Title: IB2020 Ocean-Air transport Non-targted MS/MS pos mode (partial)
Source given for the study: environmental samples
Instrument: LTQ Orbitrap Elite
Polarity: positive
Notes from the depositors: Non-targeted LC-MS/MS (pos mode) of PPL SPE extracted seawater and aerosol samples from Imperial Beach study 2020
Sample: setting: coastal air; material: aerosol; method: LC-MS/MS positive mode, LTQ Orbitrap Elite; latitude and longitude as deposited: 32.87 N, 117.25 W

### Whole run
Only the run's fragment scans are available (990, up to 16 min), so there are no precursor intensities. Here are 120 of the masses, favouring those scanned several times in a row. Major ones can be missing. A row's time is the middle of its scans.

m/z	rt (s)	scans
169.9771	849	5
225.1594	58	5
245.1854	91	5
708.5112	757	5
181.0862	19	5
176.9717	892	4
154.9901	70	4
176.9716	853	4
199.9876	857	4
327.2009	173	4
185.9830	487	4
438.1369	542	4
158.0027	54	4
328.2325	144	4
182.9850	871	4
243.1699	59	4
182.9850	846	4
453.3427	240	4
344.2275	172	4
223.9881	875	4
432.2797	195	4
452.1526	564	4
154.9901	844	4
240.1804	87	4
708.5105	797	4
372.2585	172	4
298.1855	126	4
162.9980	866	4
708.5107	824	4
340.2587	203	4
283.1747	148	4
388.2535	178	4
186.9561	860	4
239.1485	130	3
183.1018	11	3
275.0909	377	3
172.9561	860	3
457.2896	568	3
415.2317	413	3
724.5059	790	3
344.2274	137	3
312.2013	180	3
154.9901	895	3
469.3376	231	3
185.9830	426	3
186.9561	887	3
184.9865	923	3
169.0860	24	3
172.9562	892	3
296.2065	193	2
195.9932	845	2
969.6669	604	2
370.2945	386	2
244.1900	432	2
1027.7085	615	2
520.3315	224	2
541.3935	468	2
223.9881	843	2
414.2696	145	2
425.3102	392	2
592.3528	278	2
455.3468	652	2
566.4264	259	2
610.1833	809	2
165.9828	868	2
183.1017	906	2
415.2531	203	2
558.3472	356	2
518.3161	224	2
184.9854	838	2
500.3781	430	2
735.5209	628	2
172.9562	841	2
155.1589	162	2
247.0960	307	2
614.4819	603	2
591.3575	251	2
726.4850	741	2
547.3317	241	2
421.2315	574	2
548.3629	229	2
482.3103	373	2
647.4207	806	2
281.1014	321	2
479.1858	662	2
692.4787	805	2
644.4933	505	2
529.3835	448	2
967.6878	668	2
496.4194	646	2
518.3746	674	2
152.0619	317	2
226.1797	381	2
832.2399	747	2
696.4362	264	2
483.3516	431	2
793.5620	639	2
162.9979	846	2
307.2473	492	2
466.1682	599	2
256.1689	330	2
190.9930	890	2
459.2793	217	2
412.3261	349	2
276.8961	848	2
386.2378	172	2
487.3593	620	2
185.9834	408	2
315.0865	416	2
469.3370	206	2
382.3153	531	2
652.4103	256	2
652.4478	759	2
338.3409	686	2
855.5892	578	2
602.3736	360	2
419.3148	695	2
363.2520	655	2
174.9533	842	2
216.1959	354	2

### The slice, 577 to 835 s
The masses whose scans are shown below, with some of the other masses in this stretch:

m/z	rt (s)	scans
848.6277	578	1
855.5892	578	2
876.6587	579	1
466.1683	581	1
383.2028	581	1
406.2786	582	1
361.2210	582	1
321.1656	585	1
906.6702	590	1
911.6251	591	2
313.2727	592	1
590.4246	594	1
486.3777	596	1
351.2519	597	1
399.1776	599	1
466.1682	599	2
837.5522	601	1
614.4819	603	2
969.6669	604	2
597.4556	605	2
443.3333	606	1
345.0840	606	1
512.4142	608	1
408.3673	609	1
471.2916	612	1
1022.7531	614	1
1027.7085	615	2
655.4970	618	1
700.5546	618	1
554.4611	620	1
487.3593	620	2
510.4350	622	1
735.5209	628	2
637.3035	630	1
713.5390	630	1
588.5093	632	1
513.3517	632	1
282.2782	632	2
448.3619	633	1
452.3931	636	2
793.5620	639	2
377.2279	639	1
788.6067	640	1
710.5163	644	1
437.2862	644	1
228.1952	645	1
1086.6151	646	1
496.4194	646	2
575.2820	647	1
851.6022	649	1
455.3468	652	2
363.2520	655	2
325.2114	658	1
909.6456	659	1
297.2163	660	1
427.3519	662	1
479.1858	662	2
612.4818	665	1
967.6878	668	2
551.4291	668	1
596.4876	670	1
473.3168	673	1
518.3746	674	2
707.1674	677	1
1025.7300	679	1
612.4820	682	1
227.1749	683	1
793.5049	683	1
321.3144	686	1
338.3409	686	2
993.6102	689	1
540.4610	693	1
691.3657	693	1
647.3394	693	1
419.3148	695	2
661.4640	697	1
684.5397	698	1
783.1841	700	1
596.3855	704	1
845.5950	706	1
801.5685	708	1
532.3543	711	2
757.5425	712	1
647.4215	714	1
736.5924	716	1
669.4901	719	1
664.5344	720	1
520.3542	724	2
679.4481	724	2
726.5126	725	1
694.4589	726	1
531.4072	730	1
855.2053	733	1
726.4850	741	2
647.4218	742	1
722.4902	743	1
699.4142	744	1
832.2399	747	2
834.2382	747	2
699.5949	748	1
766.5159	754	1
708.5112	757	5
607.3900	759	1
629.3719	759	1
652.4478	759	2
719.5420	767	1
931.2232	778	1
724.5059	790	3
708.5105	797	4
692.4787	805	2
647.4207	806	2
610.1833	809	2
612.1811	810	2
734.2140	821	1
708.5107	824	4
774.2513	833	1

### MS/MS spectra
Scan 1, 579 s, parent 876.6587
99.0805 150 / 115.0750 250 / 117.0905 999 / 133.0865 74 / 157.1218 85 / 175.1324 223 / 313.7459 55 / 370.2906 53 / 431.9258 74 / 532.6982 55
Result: Low-mass fragments fit 157.1218 C9H17O2+, 117.0905 C6H13O2+, 115.0750 C6H11O2+, 99.0805 C6H11O+.

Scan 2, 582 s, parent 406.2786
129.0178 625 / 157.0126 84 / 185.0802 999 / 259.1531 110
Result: C20H40NO7+; most likely C20H36O7 as [M+NH4]+. No structure assigned. (p = 0.99).
Peak formulas, by exact mass: m/z 259.1531 C13H23O5+; m/z 185.0802 C9H13O4+; m/z 157.0126 C6H5O5+; m/z 129.0178 C5H5O4+
Candidates for C20H36O7 [M+NH4]+, with the chance of each: CCCCCCOC(=O)C(O)(CC(=O)OCCCC)CC(=O)OCCCC 0.28; CCCCCCOC(=O)CC(O)(CC(=O)OCCCC)C(=O)OCCCC (in silico) 0.15; tributyl 2-ethoxypropane-1,2,3-tricarboxylate, CCCCOC(=O)CC(CC(=O)OCCCC)(OCC)C(=O)OCCCC 0.04; none of these 0.53

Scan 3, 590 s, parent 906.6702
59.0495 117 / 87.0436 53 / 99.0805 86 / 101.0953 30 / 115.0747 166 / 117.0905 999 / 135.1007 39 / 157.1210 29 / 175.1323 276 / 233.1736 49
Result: Likely CC(O)COC(C)COC(C)COC(C)COC(C)COC(C)COC(C)COC(C)COC(C)COC(C)COC(C)COC(C)COC(C)COC(C)COC(C)CO (C45H92O16, [M+NH4]+). (p = 0.75).
Peak formulas, by exact mass: m/z 233.1736 C12H25O4+; m/z 175.1323 C9H19O3+; m/z 117.0905 C6H13O2+; m/z 115.0747 C6H11O2+; m/z 99.0805 C6H11O+; m/z 87.0436 C4H7O2+; m/z 59.0495 C3H7O+
Candidates for C45H92O16 [M+NH4]+, with the chance of each: CC(O)COC(C)COC(C)COC(C)COC(C)COC(C)COC(C)COC(C)COC(C)COC(C)COC(C)COC(C)COC(C)COC(C)COC(C)CO 0.75; none of these 0.25

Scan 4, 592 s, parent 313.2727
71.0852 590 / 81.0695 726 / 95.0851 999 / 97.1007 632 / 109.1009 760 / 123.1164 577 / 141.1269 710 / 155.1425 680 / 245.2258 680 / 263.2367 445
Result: Ion formula C19H37O3+; adduct and structure open. (p = 0.99).
Peak formulas, by exact mass: m/z 263.2367 C18H31O+; m/z 245.2258 C18H29+; m/z 155.1425 C10H19O+; m/z 141.1269 C9H17O+; m/z 123.1164 C9H15+; m/z 109.1009 C8H13+; m/z 97.1007 C7H13+; m/z 95.0851 C7H11+; m/z 81.0695 C6H9+; m/z 71.0852 C5H11+

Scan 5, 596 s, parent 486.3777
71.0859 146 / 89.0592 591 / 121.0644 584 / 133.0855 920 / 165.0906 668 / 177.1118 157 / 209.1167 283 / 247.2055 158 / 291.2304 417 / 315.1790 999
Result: C27H52NO6+; most likely C27H48O6 as [M+NH4]+. No structure assigned. (p = 0.94).
Peak formulas, by exact mass: m/z 315.1790 C16H27O6+; m/z 247.2055 C17H27O+; m/z 209.1167 C12H17O3+; m/z 165.0906 C10H13O2+; m/z 121.0644 C8H9O+; m/z 71.0859 C5H11+

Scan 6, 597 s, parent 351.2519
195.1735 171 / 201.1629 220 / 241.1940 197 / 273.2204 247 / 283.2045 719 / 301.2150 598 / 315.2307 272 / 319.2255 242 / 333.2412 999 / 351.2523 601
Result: Ion formula C21H35O4+; adduct and structure open. (p = 1.00). Likely class: Prenol lipids.
Peak formulas, by exact mass: m/z 351.2523 C21H35O4+ (precursor); m/z 333.2412 C21H33O3+ loss of H2O; m/z 319.2255 C20H31O3+ loss of CH4O; m/z 315.2307 C21H31O2+ loss of 2 H2O; m/z 301.2150 C20H29O2+; m/z 283.2045 C20H27O+; m/z 273.2204 C19H29O+ loss of C2H6O3; m/z 241.1940 C18H25+; m/z 201.1629 C15H21+; m/z 195.1735 C13H23O+

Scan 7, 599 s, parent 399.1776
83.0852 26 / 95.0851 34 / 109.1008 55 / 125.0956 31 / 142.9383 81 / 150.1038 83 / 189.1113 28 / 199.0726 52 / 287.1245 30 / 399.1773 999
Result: Low-mass fragments fit 125.0956 C8H13O+, 109.1008 C8H13+, 95.0851 C7H11+, 83.0852 C6H11+.

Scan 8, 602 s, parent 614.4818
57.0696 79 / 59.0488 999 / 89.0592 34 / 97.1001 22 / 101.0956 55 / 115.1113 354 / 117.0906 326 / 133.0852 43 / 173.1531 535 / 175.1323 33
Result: C31H68NO10+; most likely C31H64O10 as [M+NH4]+. No structure assigned. (p = 0.94).
Peak formulas, by exact mass: m/z 173.1531 C10H21O2+; m/z 133.0852 C6H13O3+; m/z 117.0906 C6H13O2+; m/z 115.1113 C7H15O+; m/z 101.0956 C6H13O+; m/z 59.0488 C3H7O+; m/z 57.0696 C4H9+
Candidates for C31H64O10 [M+NH4]+, with the chance of each: CCCCOCC(C)OCC(C)OCC(C)OCC(C)OCC(C)OCC(C)OCC(C)OCC(C)OCC(C)O 0.46; CCCCOC(C)COC(C)COC(C)COC(C)COC(C)COC(C)COC(C)COC(C)COC(C)CO 0.09; none of these 0.45

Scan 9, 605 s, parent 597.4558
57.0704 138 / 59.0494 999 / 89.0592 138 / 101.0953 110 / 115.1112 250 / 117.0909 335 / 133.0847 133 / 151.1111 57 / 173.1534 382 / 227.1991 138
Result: Comes out with scan 8, and together they fit one molecule, C31H64O10, as [M+NH4]+ there and [M+H]+ here. That would make the ion C31H65O10+.
Peak formulas, by exact mass: m/z 227.1991 C14H27O2+; m/z 173.1534 C10H21O2+; m/z 151.1111 C10H15O+; m/z 133.0847 C6H13O3+; m/z 117.0909 C6H13O2+; m/z 115.1112 C7H15O+; m/z 101.0953 C6H13O+; m/z 89.0592 C4H9O2+; m/z 59.0494 C3H7O+; m/z 57.0704 C4H9+
Candidates for C31H64O10 [M+H]+, with the chance of each: CCCCOC(C)COC(C)COC(C)COC(C)COC(C)COC(C)COC(C)COC(C)COC(C)CO 0.19; CCCCOCC(C)OCC(C)OCC(C)OCC(C)OCC(C)OCC(C)OCC(C)OCC(C)OCC(C)O 0.13; none of these 0.68

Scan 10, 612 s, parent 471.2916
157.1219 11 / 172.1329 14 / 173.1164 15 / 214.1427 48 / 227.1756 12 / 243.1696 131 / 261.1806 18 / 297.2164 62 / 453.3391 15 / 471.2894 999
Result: Low-mass fragments fit 173.1164 C9H17O3+, 172.1329 C9H18NO2+, 157.1219 C9H17O2+.

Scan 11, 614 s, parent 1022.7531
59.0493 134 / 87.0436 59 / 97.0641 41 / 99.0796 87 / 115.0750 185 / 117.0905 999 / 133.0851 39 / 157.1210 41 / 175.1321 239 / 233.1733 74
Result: Tentatively CC(O)COC(C)COC(C)COC(C)COC(C)COC(C)COC(C)COC(C)COC(C)COC(C)COC(C)COC(C)COC(C)COC(C)COC(C)COC(C)COC(C)CO (C51H104O18, [M+NH4]+). (p = 0.58).
Peak formulas, by exact mass: m/z 233.1733 C12H25O4+; m/z 175.1321 C9H19O3+; m/z 157.1210 C9H17O2+; m/z 117.0905 C6H13O2+; m/z 115.0750 C6H11O2+; m/z 99.0796 C6H11O+; m/z 97.0641 C6H9O+; m/z 87.0436 C4H7O2+; m/z 59.0493 C3H7O+
Candidates for C51H104O18 [M+NH4]+, with the chance of each: CC(O)COC(C)COC(C)COC(C)COC(C)COC(C)COC(C)COC(C)COC(C)COC(C)COC(C)COC(C)COC(C)COC(C)COC(C)COC(C)COC(C)CO 0.58; none of these 0.42

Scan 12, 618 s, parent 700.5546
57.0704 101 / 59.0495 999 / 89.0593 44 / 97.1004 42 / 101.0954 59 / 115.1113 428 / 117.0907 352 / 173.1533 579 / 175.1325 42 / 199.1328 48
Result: Low-mass fragments fit 173.1533 C10H21O2+, 117.0907 C6H13O2+, 115.1113 C7H15O+, 101.0954 C6H13O+, 59.0495 C3H7O+.

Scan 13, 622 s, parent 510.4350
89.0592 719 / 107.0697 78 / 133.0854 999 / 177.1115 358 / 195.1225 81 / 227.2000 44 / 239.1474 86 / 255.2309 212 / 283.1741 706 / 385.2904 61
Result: C27H60NO7+; most likely C27H56O7 as [M+NH4]+. No structure assigned. (p = 0.97). Likely class: Organooxygen compounds.
Peak formulas, by exact mass: m/z 283.1741 C12H27O7+; m/z 255.2309 C16H31O2+; m/z 239.1474 C10H23O6+; m/z 227.2000 C14H27O2+; m/z 195.1225 C8H19O5+; m/z 107.0697 C4H11O3+
Candidates for C27H56O7 [M+NH4]+, with the chance of each: CCCCCCCCCCCCCCCOCCOCCOCCOCCOCCOCCO 0.46; none of these 0.54

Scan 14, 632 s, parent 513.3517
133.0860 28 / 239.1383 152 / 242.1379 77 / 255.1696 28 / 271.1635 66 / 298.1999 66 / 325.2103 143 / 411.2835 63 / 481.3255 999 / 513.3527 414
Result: Losses from the precursor: CH4O to 481.3255. Formula candidates: C27H49N2O7+, score 0.52. Under C27H49N2O7+: assigned ions: 481.3255 C26H45N2O6+, 411.2835 C22H39N2O5+, 325.2103 C17H29N2O4+, 298.1999 C16H28NO4+, 271.1635 C13H23N2O4+, 242.1379 C12H20NO4+, 239.1383 C12H19N2O3+.

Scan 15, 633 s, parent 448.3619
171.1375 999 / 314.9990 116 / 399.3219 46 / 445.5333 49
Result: Ion formula C24H50NO6+; adduct and structure open. (p = 0.92).
Peak formulas, by exact mass: m/z 171.1375 C10H19O2+

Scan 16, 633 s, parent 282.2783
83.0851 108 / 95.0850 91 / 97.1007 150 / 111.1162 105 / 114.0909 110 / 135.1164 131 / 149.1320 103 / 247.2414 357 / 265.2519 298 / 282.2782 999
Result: A weak lead: FA 18:1 amide, C18H35NO, [M+H]+. (p = 0.53).
Peak formulas, by exact mass: m/z 282.2782 C18H36NO+ (precursor); m/z 265.2519 C18H33O+ loss of NH3; m/z 247.2414 C18H31+ loss of H2O + NH3; m/z 149.1320 C11H17+; m/z 135.1164 C10H15+; m/z 114.0909 C6H12NO+; m/z 111.1162 C8H15+; m/z 97.1007 C7H13+; m/z 95.0850 C7H11+; m/z 83.0851 C6H11+

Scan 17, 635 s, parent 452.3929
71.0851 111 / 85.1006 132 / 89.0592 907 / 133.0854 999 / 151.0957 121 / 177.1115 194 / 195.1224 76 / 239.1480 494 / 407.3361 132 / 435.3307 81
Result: Likely CCCCCCCCCCCCCCOCCOCCOCCOCCOCCO or a close isomer (C24H50O6, [M+NH4]+). (p = 0.72). Likely class: Organooxygen compounds.
Peak formulas, by exact mass: m/z 407.3361 C22H47O6+ loss of C2H7N; m/z 239.1480 C10H23O6+; m/z 195.1224 C8H19O5+; m/z 151.0957 C6H15O4+; m/z 85.1006 C6H13+; m/z 71.0851 C5H11+

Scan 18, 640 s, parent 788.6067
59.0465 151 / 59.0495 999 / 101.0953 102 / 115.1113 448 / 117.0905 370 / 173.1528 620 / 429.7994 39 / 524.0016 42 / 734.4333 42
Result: C40H86NO13+; most likely C40H82O13 as [M+NH4]+. No structure assigned. (p = 0.81). Likely class: Organooxygen compounds.
Peak formulas, by exact mass: m/z 173.1528 C10H21O2+; m/z 117.0905 C6H13O2+; m/z 115.1113 C7H15O+; m/z 101.0953 C6H13O+; m/z 59.0495 C3H7O+
Candidates for C40H82O13 [M+NH4]+, with the chance of each: CCCCOCC(C)OCC(C)OCC(C)OCC(C)OCC(C)OCC(C)OCC(C)OCC(C)OCC(C)OCC(C)OCC(C)OCC(C)O 0.34; CCCCOC(C)COC(C)COC(C)COC(C)COC(C)COC(C)COC(C)COC(C)COC(C)COC(C)COC(C)COC(C)CO 0.30; none of these 0.36

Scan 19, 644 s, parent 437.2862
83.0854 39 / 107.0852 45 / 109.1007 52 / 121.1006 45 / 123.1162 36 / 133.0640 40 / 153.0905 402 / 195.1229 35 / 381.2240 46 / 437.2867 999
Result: Losses from the precursor: C4H8 to 381.2240. Low-mass fragments fit 133.0640 C9H9O+, 123.1162 C9H15+, 121.1006 C9H13+, 109.1007 C8H13+, 107.0852 C8H11+, 83.0854 C6H11+.

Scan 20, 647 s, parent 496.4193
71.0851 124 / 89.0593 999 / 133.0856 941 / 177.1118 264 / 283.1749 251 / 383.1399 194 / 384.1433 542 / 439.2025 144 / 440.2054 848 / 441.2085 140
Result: [M+NH4]+ of C26H54O7; a weak lead is 3,6,9,12,15,18-Hexaoxadotriacontan-1-ol, CCCCCCCCCCCCCCOCCOCCOCCOCCOCCOCCO or something close to it. (p = 0.51). Likely class: Organooxygen compounds.
Peak formulas, by exact mass: m/z 283.1749 C12H27O7+; m/z 71.0851 C5H11+

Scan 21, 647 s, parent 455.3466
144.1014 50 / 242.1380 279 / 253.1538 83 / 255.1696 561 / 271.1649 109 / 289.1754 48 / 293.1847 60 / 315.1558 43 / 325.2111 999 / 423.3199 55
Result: Ion formula probably C25H47N2O5+. (p = 0.61).
Peak formulas, by exact mass: m/z 423.3199 C24H43N2O4+ loss of CH4O; m/z 325.2111 C17H29N2O4+; m/z 289.1754 C13H25N2O5+; m/z 271.1649 C13H23N2O4+; m/z 255.1696 C13H23N2O3+; m/z 253.1538 C13H21N2O3+; m/z 242.1380 C12H20NO4+; m/z 144.1014 C7H14NO2+

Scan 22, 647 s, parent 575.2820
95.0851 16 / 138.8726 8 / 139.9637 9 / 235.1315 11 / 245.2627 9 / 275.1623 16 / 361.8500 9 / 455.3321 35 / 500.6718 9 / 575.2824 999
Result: Low-mass fragments fit 95.0851 C7H11+.

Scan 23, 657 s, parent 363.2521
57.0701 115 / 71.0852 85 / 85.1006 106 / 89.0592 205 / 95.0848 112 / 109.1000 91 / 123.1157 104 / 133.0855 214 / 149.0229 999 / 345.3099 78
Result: C22H35O4+; most likely C22H34O4 as [M+H]+. No structure assigned. (p = 0.94).
Peak formulas, by exact mass: m/z 149.0229 C8H5O3+; m/z 123.1157 C9H15+; m/z 109.1000 C8H13+; m/z 95.0848 C7H11+; m/z 85.1006 C6H13+; m/z 71.0852 C5H11+; m/z 57.0701 C4H9+

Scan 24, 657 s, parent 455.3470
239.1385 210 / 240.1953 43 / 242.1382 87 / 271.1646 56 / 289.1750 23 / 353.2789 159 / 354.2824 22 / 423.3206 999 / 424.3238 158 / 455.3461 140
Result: Ion formula probably C25H47N2O5+. (p = 0.82).
Peak formulas, by exact mass: m/z 455.3461 C25H47N2O5+ (precursor); m/z 423.3206 C24H43N2O4+ loss of CH4O; m/z 353.2789 C20H37N2O3+; m/z 271.1646 C13H23N2O4+; m/z 242.1382 C12H20NO4+; m/z 240.1953 C14H26NO2+; m/z 239.1385 C12H19N2O3+

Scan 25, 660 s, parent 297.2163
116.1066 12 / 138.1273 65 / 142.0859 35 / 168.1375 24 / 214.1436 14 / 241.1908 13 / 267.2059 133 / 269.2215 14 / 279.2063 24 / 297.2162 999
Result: Ion formula probably C16H29N2O3+. (p = 0.78).
Peak formulas, by exact mass: m/z 297.2162 C16H29N2O3+ (precursor); m/z 279.2063 C16H27N2O2+ loss of H2O; m/z 269.2215 C15H29N2O2+ loss of CO; m/z 267.2059 C15H27N2O2+ loss of CH2O; m/z 241.1908 C13H25N2O2+ loss of C3H4O; m/z 214.1436 C11H20NO3+ loss of C5H9N; m/z 168.1375 C10H18NO+; m/z 142.0859 C7H12NO2+; m/z 138.1273 C9H16N+; m/z 116.1066 C6H14NO+

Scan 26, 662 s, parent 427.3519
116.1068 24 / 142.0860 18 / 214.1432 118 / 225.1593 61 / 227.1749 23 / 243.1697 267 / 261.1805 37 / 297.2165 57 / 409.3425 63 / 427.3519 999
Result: Ion formula probably C24H47N2O4+. (p = 0.88).
Peak formulas, by exact mass: m/z 427.3519 C24H47N2O4+ (precursor); m/z 409.3425 C24H45N2O3+ loss of H2O; m/z 297.2165 C16H29N2O3+; m/z 261.1805 C12H25N2O4+; m/z 243.1697 C12H23N2O3+; m/z 227.1749 C12H23N2O2+; m/z 225.1593 C12H21N2O2+; m/z 214.1432 C11H20NO3+; m/z 142.0860 C7H12NO2+; m/z 116.1068 C6H14NO+

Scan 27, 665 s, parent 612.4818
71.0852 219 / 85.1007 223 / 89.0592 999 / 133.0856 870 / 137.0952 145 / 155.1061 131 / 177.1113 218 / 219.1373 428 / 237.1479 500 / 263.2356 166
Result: Ion formula probably C35H66NO7+. (p = 0.51).
Peak formulas, by exact mass: m/z 263.2356 C18H31O+; m/z 237.1479 C14H21O3+; m/z 219.1373 C14H19O2+; m/z 155.1061 C9H15O2+; m/z 137.0952 C9H13O+; m/z 85.1007 C6H13+; m/z 71.0852 C5H11+

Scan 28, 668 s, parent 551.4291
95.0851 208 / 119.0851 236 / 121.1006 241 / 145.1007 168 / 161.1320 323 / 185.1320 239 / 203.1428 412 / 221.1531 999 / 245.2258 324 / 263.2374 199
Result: Ion formula probably C33H59O6+. (p = 0.63).
Peak formulas, by exact mass: m/z 245.2258 C18H29+; m/z 221.1531 C14H21O2+; m/z 203.1428 C14H19O+; m/z 185.1320 C14H17+; m/z 161.1320 C12H17+; m/z 145.1007 C11H13+; m/z 121.1006 C9H13+; m/z 119.0851 C9H11+; m/z 95.0851 C7H11+

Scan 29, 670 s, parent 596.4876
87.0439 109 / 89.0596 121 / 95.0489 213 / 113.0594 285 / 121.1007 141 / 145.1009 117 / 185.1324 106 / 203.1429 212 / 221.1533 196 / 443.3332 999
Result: Ion formula probably C35H66NO6+. (p = 0.83).
Peak formulas, by exact mass: m/z 221.1533 C14H21O2+; m/z 203.1429 C14H19O+; m/z 185.1324 C14H17+; m/z 145.1009 C11H13+; m/z 121.1007 C9H13+; m/z 113.0594 C6H9O2+; m/z 95.0489 C6H7O+; m/z 87.0439 C4H7O2+

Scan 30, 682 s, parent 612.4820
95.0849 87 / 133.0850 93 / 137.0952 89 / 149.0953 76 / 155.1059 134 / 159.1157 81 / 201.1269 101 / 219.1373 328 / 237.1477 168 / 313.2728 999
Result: Ion formula probably C35H66NO7+. (p = 0.58).
Peak formulas, by exact mass: m/z 313.2728 C19H37O3+; m/z 237.1477 C14H21O3+; m/z 219.1373 C14H19O2+; m/z 201.1269 C14H17O+; m/z 159.1157 C12H15+; m/z 155.1059 C9H15O2+; m/z 149.0953 C10H13O+; m/z 137.0952 C9H13O+; m/z 95.0849 C7H11+

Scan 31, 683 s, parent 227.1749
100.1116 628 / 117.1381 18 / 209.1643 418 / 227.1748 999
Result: C12H23N2O2+; most likely C12H22N2O2 as [M+H]+. No structure assigned. (p = 0.84).
Peak formulas, by exact mass: m/z 227.1748 C12H23N2O2+ (precursor); m/z 209.1643 C12H21N2O+ loss of H2O; m/z 100.1116 C6H14N+
Candidates for C12H22N2O2 [M+H]+, with the chance of each: 1,8-diazacyclotetradecane-2,7-dione, O=C1CCCCC(=O)NCCCCCCN1 0.38; none of these 0.62

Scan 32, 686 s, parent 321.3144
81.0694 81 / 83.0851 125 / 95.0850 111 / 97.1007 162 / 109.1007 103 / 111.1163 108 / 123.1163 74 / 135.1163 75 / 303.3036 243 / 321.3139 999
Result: Ion formula C22H41O+; adduct and structure open. (p = 1.00).
Peak formulas, by exact mass: m/z 321.3139 C22H41O+ (precursor); m/z 303.3036 C22H39+ loss of H2O; m/z 135.1163 C10H15+; m/z 123.1163 C9H15+; m/z 111.1163 C8H15+; m/z 109.1007 C8H13+; m/z 97.1007 C7H13+; m/z 95.0850 C7H11+; m/z 83.0851 C6H11+; m/z 81.0694 C6H9+

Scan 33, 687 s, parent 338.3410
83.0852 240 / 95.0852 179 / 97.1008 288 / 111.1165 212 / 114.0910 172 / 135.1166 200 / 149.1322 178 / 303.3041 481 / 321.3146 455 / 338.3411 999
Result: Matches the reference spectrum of FA 22:1 amide: C22H43NO, ion [M+H]+. Double-bond position and branching are not determined.
Peak formulas, by exact mass: m/z 338.3411 C22H44NO+ (precursor); m/z 321.3146 C22H41O+ loss of NH3; m/z 303.3041 C22H39+ loss of H2O + NH3; m/z 149.1322 C11H17+; m/z 135.1166 C10H15+; m/z 114.0910 C6H12NO+; m/z 111.1165 C8H15+; m/z 97.1008 C7H13+; m/z 95.0852 C7H11+; m/z 83.0852 C6H11+

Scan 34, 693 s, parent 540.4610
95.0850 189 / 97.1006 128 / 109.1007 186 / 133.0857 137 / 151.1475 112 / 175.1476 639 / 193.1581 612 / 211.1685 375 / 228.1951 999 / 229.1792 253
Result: Ion formula probably C32H62NO5+. (p = 0.76).
Peak formulas, by exact mass: m/z 229.1792 C13H25O3+; m/z 228.1951 C13H26NO2+; m/z 211.1685 C13H23O2+; m/z 193.1581 C13H21O+; m/z 175.1476 C13H19+; m/z 151.1475 C11H19+; m/z 109.1007 C8H13+; m/z 97.1006 C7H13+; m/z 95.0850 C7H11+

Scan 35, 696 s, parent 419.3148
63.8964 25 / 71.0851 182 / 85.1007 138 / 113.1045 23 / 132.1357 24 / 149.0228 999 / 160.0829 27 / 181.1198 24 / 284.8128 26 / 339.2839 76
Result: Formula candidates: C26H43O4+, score 0.87. Top candidate: [M+H]+ of C26H42O4. Under C26H43O4+: peaks explained: 149.0228 C8H5O3+, 85.1007 C6H13+, 71.0851 C5H11+.

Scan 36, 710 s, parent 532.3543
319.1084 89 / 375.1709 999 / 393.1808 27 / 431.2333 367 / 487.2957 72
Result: Formula candidates: C31H51NO4P+, score 0.15.

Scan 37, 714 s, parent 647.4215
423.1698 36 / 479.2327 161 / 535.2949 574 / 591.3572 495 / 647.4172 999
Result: Losses from the precursor: C4H8 to 591.3572. Formula candidates: C31H59N4O10+, score 0.10.

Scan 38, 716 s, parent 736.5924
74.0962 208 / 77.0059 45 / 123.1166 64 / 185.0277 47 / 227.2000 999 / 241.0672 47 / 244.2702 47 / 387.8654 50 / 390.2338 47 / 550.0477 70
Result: Low-mass fragments fit 123.1166 C9H15+, 74.0962 C4H12N+.

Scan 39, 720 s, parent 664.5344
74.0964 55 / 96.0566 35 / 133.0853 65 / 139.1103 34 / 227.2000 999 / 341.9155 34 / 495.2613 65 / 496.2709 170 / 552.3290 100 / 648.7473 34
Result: Low-mass fragments fit 133.0853 C6H13O3+, 74.0964 C4H12N+. Formula candidates: C36H74NO9+, score 0.09.

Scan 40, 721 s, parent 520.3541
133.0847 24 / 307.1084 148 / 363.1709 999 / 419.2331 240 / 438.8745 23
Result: Tentatively bis(2,4-ditert-butylphenyl) ethyl phosphate, CCOP(=O)(Oc1ccc(C(C)(C)C)cc1C(C)(C)C)Oc1ccc(C(C)(C)C)cc1C(C)(C)C (C30H47O4P, [M+NH4]+). (p = 0.62).
Peak formulas, by exact mass: m/z 419.2331 C24H36O4P+; m/z 363.1709 C20H28O4P+; m/z 307.1084 C16H20O4P+
Candidates for C30H47O4P [M+NH4]+, with the chance of each: bis(2,4-ditert-butylphenyl) ethyl phosphate, CCOP(=O)(Oc1ccc(C(C)(C)C)cc1C(C)(C)C)Oc1ccc(C(C)(C)C)cc1C(C)(C)C 0.62; none of these 0.38

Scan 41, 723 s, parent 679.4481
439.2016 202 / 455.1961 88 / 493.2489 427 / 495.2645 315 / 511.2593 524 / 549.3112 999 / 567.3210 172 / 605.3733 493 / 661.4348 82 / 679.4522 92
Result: Formula candidates: C42H64O5P+, score 0.28.

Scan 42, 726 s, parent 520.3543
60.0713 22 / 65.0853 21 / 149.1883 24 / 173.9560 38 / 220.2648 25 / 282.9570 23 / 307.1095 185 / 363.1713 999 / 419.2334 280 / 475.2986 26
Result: Tentatively bis(2,4-ditert-butylphenyl) ethyl phosphate, CCOP(=O)(Oc1ccc(C(C)(C)C)cc1C(C)(C)C)Oc1ccc(C(C)(C)C)cc1C(C)(C)C (C30H47O4P, [M+NH4]+). (p = 0.62).
Peak formulas, by exact mass: m/z 419.2334 C24H36O4P+; m/z 363.1713 C20H28O4P+
Candidates for C30H47O4P [M+NH4]+, with the chance of each: bis(2,4-ditert-butylphenyl) ethyl phosphate, CCOP(=O)(Oc1ccc(C(C)(C)C)cc1C(C)(C)C)Oc1ccc(C(C)(C)C)cc1C(C)(C)C 0.62; none of these 0.38

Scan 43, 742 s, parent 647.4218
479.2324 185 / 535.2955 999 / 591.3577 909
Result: Losses from the precursor: C4H8 to 591.3577. Formula candidates: C30H63O14+, score 0.13.

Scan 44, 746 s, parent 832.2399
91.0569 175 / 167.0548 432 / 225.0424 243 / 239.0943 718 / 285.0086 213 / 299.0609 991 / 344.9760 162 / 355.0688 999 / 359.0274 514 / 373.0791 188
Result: Likely siloxane background ion. (p = 0.95)

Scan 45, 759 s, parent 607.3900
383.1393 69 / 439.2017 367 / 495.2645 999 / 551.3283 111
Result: C38H56O4P+; most likely C38H55O4P as [M+H]+. No structure assigned. (p = 0.88). Likely class: Organic phosphoric acids and derivatives.
Peak formulas, by exact mass: m/z 551.3283 C34H48O4P+ loss of C4H8; m/z 495.2645 C30H40O4P+; m/z 439.2017 C26H32O4P+; m/z 383.1393 C22H24O4P+
Candidates for C38H55O4P [M+H]+, with the chance of each: CC(C)(C)c1ccc(OP(=O)(Oc2ccc(C(C)(C)C)cc2C(C)(C)C)Oc2ccc(C(C)(C)C)cc2C(C)(C)C)cc1 (in silico) 0.16; (2-tert-butylphenyl) bis(2,4-ditert-butylphenyl) phosphate, CC(C)(C)c1ccc(OP(=O)(Oc2ccccc2C(C)(C)C)Oc2ccc(C(C)(C)C)cc2C(C)(C)C)c(C(C)(C)C)c1 0.04; none of these 0.80

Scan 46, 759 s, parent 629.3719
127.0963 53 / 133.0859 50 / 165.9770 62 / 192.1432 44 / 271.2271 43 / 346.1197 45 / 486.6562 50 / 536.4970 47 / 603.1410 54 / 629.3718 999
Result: Comes out with scan 45, and the two masses fit one molecule, C38H55O4P, as [M+H]+ there and [M+Na]+ here. So this ion is probably C38H55NaO4P+.

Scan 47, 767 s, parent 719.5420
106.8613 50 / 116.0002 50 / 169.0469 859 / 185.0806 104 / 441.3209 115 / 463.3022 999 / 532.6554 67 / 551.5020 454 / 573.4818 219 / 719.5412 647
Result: Ion formula probably C41H76NaO8+.
Peak formulas, by exact mass: m/z 719.5412 C41H76NaO8+ (precursor); m/z 573.4818 C35H66NaO4+; m/z 551.5020 C35H67O4+; m/z 463.3022 C25H44NaO6+; m/z 441.3209 C25H45O6+; m/z 185.0806 C9H13O4+; m/z 169.0469 C6H10NaO4+

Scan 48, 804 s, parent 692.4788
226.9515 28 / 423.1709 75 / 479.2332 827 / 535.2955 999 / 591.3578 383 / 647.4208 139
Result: Losses from the precursor: C2H7N to 647.4208. Formula candidates: C43H67NO4P+, score 0.20.

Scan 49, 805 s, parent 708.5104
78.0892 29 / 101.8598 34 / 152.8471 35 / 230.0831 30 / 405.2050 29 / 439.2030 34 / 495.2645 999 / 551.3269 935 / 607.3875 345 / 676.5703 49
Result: Formula candidates: C44H71NO4P+, score 0.20.

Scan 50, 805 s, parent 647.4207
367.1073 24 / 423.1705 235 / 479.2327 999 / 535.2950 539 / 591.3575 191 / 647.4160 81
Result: Losses from the precursor: C4H8 to 591.3575. Formula candidates: C30H63O14+, score 0.63. Top candidate: [M+H]+ of C30H62O14. Under C30H63O14+: assigned product ions: 591.3575 C26H55O14+, 535.2950 C22H47O14+, 479.2327 C18H39O14+, 423.1705 C14H31O14+.

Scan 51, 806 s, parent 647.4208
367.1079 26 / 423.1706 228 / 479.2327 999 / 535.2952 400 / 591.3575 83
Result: Formula candidates: C30H63O14+, score 0.68. Top candidate: [M+H]+ of C30H62O14. Under C30H63O14+: fragments: 591.3575 C26H55O14+, 535.2952 C22H47O14+, 479.2327 C18H39O14+, 423.1706 C14H31O14+.

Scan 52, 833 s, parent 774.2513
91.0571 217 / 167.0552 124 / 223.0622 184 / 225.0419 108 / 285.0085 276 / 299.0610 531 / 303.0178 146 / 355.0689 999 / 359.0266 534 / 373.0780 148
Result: Likely siloxane background ion. (p = 0.95)

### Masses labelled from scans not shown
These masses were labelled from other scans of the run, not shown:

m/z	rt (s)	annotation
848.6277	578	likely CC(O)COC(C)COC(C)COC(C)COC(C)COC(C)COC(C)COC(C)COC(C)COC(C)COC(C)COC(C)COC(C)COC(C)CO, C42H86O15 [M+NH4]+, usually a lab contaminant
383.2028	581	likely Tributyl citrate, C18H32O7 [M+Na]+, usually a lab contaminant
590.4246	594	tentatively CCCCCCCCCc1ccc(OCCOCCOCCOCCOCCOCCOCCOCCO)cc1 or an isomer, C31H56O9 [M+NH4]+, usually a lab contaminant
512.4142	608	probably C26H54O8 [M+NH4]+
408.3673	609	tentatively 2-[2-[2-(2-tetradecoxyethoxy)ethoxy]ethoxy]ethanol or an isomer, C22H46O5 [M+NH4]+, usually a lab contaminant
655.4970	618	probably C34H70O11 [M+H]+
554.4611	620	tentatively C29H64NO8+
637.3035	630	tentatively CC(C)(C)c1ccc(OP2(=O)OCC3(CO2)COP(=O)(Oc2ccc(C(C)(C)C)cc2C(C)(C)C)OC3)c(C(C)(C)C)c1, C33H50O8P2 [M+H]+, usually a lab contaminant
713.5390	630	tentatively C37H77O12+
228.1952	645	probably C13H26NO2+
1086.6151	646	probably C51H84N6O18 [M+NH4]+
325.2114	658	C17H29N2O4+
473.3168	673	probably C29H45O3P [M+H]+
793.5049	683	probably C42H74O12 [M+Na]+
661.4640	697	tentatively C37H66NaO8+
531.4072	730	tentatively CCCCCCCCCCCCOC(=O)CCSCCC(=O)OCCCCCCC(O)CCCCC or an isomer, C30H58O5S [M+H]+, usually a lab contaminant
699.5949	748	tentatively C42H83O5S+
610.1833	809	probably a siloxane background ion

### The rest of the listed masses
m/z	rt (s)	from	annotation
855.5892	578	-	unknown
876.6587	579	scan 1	unknown
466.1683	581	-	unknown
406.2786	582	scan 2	probably C20H36O7 [M+NH4]+
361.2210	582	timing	probably [M+H]+ of the molecule that gives 383.2028 (likely Tributyl citrate), usually a lab contaminant
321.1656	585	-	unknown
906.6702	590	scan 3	likely CC(O)COC(C)COC(C)COC(C)COC(C)COC(C)COC(C)COC(C)COC(C)COC(C)COC(C)COC(C)COC(C)COC(C)COC(C)CO, C45H92O16 [M+NH4]+, usually a lab contaminant
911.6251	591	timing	probably [M+Na]+ of the molecule that gives 906.6702 (C45H92O16), usually a lab contaminant
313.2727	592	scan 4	C19H37O3+
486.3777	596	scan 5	probably C27H48O6 [M+NH4]+
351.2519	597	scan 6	C21H35O4+
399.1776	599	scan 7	unknown
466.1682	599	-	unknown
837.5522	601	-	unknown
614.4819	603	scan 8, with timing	probably [M+NH4]+ of the molecule that gives 597.4556 (C31H64O10)
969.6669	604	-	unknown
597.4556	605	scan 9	probably C31H64O10 [M+H]+
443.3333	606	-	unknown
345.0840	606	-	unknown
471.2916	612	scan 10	unknown
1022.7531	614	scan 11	tentatively CC(O)COC(C)COC(C)COC(C)COC(C)COC(C)COC(C)COC(C)COC(C)COC(C)COC(C)COC(C)COC(C)COC(C)COC(C)COC(C)COC(C)CO, C51H104O18 [M+NH4]+, usually a lab contaminant
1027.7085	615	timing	probably [M+Na]+ of the molecule that gives 1022.7531 (C51H104O18), usually a lab contaminant
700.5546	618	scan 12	unknown
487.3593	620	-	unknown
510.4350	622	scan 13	probably C27H56O7 [M+NH4]+
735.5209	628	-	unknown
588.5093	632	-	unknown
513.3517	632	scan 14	unknown
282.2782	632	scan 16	tentatively FA 18:1 amide, C18H35NO [M+H]+, usually a lab contaminant
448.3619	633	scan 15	C24H50NO6+
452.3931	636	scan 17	likely CCCCCCCCCCCCCCOCCOCCOCCOCCOCCO or an isomer, C24H50O6 [M+NH4]+, usually a lab contaminant
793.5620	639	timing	probably [M+Na]+ of the molecule that gives 788.6067 (C40H82O13)
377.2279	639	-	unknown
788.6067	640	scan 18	probably C40H82O13 [M+NH4]+
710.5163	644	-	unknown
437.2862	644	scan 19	unknown
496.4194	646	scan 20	tentatively 3,6,9,12,15,18-Hexaoxadotriacontan-1-ol or an isomer, C26H54O7 [M+NH4]+, usually a lab contaminant
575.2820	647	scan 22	unknown
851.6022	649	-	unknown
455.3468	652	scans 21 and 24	tentatively C25H47N2O5+
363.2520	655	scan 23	probably C22H34O4 [M+H]+
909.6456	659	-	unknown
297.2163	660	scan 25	tentatively C16H29N2O3+
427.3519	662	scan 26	tentatively C24H47N2O4+
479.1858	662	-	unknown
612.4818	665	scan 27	tentatively C35H66NO7+
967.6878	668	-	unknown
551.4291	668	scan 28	tentatively C33H59O6+
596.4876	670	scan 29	tentatively C35H66NO6+
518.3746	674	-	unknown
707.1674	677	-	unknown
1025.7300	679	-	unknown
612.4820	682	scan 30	tentatively C35H66NO7+
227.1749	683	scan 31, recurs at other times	probably C12H22N2O2 [M+H]+ (perhaps background, or a peak's tail)
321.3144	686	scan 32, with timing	probably [M+H-NH3]+ of the molecule that gives 338.3409 (putatively FA 22:1 amide), usually a lab contaminant
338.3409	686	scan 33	putatively FA 22:1 amide, C22H43NO [M+H]+, usually a lab contaminant
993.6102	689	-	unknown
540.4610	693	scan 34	tentatively C32H62NO5+
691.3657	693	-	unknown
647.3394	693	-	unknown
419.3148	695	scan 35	unknown
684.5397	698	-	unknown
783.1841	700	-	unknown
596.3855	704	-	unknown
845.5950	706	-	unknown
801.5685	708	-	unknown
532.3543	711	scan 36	unknown
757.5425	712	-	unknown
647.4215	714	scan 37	unknown
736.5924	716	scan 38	unknown
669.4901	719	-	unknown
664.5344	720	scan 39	unknown
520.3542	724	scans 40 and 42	tentatively bis(2,4-ditert-butylphenyl) ethyl phosphate, C30H47O4P [M+NH4]+, usually a lab contaminant
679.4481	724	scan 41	unknown
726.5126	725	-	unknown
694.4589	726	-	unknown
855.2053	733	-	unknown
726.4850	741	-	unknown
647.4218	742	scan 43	unknown
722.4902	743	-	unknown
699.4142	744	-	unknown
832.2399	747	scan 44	probably a siloxane background ion
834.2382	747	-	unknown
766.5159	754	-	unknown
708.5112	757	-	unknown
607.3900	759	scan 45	probably C38H55O4P [M+H]+
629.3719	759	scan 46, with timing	probably [M+Na]+ of the molecule that gives 607.3900 (C38H55O4P)
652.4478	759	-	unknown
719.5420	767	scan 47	tentatively C41H76NaO8+
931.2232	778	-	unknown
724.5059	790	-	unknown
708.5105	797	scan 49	unknown
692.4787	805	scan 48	unknown
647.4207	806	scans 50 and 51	unknown
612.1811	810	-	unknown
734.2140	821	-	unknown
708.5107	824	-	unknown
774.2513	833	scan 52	probably a siloxane background ion

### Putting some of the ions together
- At 581 s, 2 masses probably come from one molecule, likely Tributyl citrate (C18H32O7), usually a lab contaminant: 383.2028 [M+Na]+ and 361.2210 [M+H]+.
- At 590 s, 2 masses probably come from one molecule, likely CC(O)COC(C)COC(C)COC(C)COC(C)COC(C)COC(C)COC(C)COC(C)COC(C)COC(C)COC(C)COC(C)COC(C)COC(C)CO (C45H92O16), usually a lab contaminant: 906.6702 [M+NH4]+ and 911.6251 [M+Na]+.
- At 605 s, 2 masses probably come from one molecule, C31H64O10: 597.4556 [M+H]+ and 614.4819 [M+NH4]+.
- At 614 s, 2 masses probably come from one molecule, tentatively CC(O)COC(C)COC(C)COC(C)COC(C)COC(C)COC(C)COC(C)COC(C)COC(C)COC(C)COC(C)COC(C)COC(C)COC(C)COC(C)COC(C)CO (C51H104O18), usually a lab contaminant: 1022.7531 [M+NH4]+ and 1027.7085 [M+Na]+.
- At 640 s, 2 masses probably come from one molecule, C40H82O13: 788.6067 [M+NH4]+ and 793.5620 [M+Na]+.
- At 686 s, 2 masses probably come from one molecule, putatively FA 22:1 amide (C22H43NO), usually a lab contaminant: 338.3409 [M+H]+ and 321.3144 [M+H-NH3]+.
- At 759 s, 2 masses probably come from one molecule, C38H55O4P: 607.3900 [M+H]+ and 629.3719 [M+Na]+.